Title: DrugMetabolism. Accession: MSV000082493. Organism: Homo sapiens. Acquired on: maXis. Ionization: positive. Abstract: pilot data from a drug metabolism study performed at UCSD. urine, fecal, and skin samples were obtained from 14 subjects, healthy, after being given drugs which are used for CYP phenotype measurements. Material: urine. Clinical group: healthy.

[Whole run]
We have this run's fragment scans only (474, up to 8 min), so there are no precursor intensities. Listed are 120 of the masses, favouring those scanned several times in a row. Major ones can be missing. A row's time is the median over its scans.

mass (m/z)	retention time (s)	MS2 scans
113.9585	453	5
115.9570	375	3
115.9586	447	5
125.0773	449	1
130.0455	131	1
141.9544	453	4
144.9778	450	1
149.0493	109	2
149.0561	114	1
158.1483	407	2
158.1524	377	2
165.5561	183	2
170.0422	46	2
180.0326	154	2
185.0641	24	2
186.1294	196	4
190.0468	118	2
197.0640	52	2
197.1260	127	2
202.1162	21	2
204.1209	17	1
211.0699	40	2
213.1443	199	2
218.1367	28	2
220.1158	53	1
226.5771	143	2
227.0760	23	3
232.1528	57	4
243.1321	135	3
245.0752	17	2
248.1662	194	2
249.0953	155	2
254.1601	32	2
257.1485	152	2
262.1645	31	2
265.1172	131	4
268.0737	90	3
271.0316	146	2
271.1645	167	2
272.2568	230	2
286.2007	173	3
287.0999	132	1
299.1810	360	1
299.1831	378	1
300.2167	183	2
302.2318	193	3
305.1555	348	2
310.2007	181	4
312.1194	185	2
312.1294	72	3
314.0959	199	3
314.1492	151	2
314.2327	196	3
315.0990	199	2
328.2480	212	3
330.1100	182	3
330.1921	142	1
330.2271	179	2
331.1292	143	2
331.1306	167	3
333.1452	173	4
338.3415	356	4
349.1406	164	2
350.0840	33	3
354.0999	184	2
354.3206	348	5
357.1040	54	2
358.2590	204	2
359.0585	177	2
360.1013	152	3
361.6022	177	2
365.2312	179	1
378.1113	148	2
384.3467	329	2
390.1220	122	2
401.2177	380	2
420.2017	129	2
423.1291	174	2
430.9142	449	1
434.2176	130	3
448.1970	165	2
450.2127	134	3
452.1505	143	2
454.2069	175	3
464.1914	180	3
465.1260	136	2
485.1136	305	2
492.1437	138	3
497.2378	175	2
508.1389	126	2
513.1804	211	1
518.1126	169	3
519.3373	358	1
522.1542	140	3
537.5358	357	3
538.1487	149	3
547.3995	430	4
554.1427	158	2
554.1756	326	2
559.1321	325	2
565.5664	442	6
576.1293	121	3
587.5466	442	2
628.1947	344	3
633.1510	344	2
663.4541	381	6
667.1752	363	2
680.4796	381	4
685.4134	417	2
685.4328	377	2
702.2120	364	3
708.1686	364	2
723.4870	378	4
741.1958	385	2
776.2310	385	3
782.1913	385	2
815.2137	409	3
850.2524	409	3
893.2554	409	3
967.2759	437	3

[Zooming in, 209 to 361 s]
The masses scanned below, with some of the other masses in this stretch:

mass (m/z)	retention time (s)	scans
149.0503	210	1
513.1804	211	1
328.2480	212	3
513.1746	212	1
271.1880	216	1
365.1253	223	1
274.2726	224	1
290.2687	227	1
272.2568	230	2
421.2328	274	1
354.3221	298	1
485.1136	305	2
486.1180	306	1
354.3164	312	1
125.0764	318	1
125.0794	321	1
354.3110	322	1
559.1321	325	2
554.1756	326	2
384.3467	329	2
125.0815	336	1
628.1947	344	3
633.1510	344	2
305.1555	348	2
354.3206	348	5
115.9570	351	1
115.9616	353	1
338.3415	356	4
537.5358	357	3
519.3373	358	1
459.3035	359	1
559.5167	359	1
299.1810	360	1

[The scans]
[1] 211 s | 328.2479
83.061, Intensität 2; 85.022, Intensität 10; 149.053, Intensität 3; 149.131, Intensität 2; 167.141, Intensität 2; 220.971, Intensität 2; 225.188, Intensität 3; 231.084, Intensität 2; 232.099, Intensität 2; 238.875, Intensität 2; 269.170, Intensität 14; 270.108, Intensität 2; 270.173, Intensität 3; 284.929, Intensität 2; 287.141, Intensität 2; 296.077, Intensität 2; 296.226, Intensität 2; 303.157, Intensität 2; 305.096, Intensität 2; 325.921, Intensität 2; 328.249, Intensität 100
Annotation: Best ion formula, uncertain: C18H34NO4+. This scan alone may not settle the call.

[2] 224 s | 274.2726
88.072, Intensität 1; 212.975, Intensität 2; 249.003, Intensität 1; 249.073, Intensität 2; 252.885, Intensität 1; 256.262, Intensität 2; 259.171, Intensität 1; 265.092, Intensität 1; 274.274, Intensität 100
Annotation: Best ion formula, uncertain: C16H36NO2+.

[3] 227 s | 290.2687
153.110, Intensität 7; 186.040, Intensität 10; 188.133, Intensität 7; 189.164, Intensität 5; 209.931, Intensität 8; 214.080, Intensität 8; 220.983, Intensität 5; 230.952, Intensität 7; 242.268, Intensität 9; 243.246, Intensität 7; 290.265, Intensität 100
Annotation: Best ion formula, uncertain: C16H36NO3+. This scan alone may not settle the call.

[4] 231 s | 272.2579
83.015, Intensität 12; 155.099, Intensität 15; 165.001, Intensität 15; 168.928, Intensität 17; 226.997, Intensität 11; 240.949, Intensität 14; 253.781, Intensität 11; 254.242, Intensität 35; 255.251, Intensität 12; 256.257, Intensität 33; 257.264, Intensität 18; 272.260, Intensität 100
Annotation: Best ion formula, uncertain: C16H34NO2+. This scan alone may not settle the call. Some main peaks are unassigned, so the spectrum may be mixed.

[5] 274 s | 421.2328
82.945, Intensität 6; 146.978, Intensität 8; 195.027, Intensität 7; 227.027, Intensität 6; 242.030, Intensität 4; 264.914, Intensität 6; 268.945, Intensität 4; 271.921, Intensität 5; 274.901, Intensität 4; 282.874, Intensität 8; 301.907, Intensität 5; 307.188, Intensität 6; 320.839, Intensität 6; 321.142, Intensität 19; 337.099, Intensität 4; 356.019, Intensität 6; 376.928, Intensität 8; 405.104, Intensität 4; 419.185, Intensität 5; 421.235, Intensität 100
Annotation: Tentatively Tri(butoxyethyl)phosphate, CCCCOCCOP(=O)(OCCOCCCC)OCCOCCCC (C18H39O7P, [M+Na]+).

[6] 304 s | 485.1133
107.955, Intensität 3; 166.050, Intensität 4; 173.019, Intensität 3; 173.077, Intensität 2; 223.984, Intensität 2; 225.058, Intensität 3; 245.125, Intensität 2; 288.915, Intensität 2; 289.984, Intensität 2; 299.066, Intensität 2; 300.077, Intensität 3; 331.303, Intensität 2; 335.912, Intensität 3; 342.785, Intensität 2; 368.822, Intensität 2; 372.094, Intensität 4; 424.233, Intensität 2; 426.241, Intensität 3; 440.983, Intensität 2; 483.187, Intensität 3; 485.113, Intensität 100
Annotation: Best ion formula, uncertain: C23H21F3N2NaO3S+. This ion alone may not settle the call.

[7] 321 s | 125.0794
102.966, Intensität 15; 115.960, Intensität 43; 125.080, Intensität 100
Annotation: Reads as inorganic or metal-containing ion. This scan alone may not settle the call.

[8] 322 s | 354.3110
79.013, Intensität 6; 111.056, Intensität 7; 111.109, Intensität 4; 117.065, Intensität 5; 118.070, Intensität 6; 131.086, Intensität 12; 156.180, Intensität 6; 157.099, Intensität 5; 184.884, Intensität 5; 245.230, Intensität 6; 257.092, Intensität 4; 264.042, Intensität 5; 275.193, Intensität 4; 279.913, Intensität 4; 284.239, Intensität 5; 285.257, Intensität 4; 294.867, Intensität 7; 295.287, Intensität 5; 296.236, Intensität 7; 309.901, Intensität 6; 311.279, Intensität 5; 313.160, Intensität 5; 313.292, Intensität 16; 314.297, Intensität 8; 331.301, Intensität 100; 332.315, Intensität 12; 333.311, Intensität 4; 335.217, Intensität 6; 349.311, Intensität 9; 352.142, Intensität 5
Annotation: Best ion formula, uncertain: C23H41NNa+. This ion alone may not settle the call. Some main peaks are unassigned, so the spectrum may be mixed.

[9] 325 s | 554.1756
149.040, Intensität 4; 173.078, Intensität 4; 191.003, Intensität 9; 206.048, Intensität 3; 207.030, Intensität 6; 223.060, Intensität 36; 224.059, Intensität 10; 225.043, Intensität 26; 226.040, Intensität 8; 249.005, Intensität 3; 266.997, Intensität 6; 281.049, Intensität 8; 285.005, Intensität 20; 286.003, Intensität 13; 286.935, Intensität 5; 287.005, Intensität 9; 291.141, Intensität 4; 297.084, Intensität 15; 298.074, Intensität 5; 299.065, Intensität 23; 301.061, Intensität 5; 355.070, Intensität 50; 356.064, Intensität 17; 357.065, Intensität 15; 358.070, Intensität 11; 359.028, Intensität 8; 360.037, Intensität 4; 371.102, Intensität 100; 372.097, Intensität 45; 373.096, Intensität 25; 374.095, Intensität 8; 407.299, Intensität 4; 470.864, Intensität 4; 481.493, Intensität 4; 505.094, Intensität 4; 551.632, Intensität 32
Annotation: Reads as siloxane background ion.

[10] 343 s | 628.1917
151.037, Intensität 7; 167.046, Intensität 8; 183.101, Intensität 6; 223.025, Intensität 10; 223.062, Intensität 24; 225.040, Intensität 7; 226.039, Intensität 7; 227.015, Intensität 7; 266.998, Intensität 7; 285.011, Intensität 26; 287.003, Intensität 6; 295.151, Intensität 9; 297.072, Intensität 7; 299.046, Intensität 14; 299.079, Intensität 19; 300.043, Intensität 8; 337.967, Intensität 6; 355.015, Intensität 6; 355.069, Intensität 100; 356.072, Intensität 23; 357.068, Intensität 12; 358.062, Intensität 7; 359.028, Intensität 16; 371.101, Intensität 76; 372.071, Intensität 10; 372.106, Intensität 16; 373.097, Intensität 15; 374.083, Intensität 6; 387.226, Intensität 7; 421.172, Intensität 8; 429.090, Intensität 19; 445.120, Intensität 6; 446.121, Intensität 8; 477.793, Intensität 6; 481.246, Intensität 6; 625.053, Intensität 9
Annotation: Best ion formula, uncertain: C27H34NO16+. This scan alone may not settle the call.
Assigned peaks: 151.037 = C8H7O3+; 183.101 = C10H15O3+; 225.040 = C10H9O6+; 227.015 = C9H7O7+; 266.998 = C7H7O11+; 287.003 = C10H7O10+; 295.151 = C16H23O5+; 297.072 = C17H13O5+; 358.062 = C10H16NO13+; 372.071 = C18H14NO8+; 373.097 = C12H21O13+; 374.083 = C18H16NO8+; 446.121 = C25H20NO7+

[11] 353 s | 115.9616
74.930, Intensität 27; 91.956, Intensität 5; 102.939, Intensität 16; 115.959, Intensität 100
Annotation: Reads as inorganic or metal-containing ion. This scan alone may not settle the call.

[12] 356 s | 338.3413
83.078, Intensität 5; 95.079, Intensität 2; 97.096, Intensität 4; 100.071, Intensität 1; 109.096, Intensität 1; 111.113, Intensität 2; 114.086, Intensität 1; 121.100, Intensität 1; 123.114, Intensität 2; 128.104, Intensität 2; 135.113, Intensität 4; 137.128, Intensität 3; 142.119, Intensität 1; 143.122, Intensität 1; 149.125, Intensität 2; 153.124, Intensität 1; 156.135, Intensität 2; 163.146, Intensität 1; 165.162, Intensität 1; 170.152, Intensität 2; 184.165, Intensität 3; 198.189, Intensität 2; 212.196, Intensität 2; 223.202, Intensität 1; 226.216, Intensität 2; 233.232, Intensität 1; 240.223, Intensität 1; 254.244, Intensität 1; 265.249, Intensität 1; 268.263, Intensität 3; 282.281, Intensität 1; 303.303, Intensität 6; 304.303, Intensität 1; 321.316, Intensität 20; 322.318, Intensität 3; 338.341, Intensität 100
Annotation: Probably FA 22:1 amide, C22H43NO, as [M+H]+.
Assigned peaks: 121.100 = C9H13+; 165.162 = C12H21+; 170.152 = C10H20NO+; 226.216 = C14H28NO+; 254.244 = C16H32NO+ (C6H12 lost); 265.249 = C18H33O+ (C4H11N lost); 268.263 = C17H34NO+ (C5H10 lost); 303.303 = C22H39+ (H2O + NH3 lost); 321.316 = C22H41O+ (NH3 lost); 338.341 = C22H44NO+ precursor

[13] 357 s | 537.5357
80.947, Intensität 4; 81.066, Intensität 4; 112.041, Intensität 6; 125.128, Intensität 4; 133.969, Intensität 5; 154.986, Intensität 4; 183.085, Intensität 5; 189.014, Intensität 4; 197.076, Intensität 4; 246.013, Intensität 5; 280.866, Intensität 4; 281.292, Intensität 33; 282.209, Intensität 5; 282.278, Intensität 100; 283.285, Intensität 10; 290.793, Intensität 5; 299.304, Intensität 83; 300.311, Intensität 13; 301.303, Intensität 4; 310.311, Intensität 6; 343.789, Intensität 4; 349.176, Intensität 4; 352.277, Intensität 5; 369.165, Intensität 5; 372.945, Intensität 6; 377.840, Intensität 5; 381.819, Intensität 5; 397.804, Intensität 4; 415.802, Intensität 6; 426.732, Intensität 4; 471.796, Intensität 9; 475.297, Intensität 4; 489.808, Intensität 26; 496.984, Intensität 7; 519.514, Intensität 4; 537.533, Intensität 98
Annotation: Best ion formula, uncertain: C34H69N2O2+.
Assigned peaks: 281.292 = C18H37N2+; 282.278 = C18H36NO+; 299.304 = C18H39N2O+; 310.311 = C20H40NO+; 537.533 = C34H69N2O2+ precursor
Structure candidates for C34H68N2O2 [M+H]+, most likely first: N-[2-(hexadecanoylamino)ethyl]hexadecanamide, CCCCCCCCCCCCCCCC(=O)NCCNC(=O)CCCCCCCCCCCCCCC: 0.21; 2-hexyl-N-[2-(2-hexyldecanoylamino)ethyl]decanamide, CCCCCCCCC(CCCCCC)C(=O)NCCNC(=O)C(CCCCCC)CCCCCCCC: 0.05; other: 0.74

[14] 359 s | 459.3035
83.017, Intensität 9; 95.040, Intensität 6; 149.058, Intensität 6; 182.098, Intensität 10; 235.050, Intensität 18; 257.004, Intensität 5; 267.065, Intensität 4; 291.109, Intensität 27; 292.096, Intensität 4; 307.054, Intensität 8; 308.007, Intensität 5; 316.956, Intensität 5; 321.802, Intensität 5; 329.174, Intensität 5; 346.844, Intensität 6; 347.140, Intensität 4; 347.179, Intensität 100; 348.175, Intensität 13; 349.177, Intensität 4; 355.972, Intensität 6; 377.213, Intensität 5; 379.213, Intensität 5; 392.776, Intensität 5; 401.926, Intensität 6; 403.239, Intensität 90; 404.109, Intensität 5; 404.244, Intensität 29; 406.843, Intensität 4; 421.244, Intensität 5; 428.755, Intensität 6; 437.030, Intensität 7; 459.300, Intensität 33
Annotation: Best ion formula, uncertain: C30H39N2O2+. This scan alone may not settle the call.

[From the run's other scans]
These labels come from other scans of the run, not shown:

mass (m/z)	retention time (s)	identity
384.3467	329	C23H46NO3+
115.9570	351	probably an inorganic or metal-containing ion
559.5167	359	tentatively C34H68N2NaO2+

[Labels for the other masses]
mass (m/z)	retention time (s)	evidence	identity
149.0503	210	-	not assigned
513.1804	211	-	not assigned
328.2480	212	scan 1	tentatively C18H34NO4+
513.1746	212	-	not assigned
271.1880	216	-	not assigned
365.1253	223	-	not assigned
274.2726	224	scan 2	tentatively C16H36NO2+
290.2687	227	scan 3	tentatively C16H36NO3+
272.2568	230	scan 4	tentatively C16H34NO2+ (the spectrum may be mixed)
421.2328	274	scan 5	tentatively Tri(butoxyethyl)phosphate, C18H39O7P [M+Na]+, usually a lab contaminant
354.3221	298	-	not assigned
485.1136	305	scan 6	tentatively C23H21F3N2NaO3S+
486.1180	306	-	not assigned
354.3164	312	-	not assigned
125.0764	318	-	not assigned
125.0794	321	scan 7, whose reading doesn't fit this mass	not assigned
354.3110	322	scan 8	tentatively C23H41NNa+ (the spectrum may be mixed)
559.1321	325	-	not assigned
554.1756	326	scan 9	probably a siloxane background ion
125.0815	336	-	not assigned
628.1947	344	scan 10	tentatively C27H34NO16+
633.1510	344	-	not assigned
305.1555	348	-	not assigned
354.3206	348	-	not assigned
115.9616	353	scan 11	probably an inorganic or metal-containing ion
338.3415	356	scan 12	likely FA 22:1 amide, C22H43NO [M+H]+, usually a lab contaminant
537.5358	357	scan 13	tentatively C34H69N2O2+
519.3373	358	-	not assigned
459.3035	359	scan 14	tentatively C30H39N2O2+
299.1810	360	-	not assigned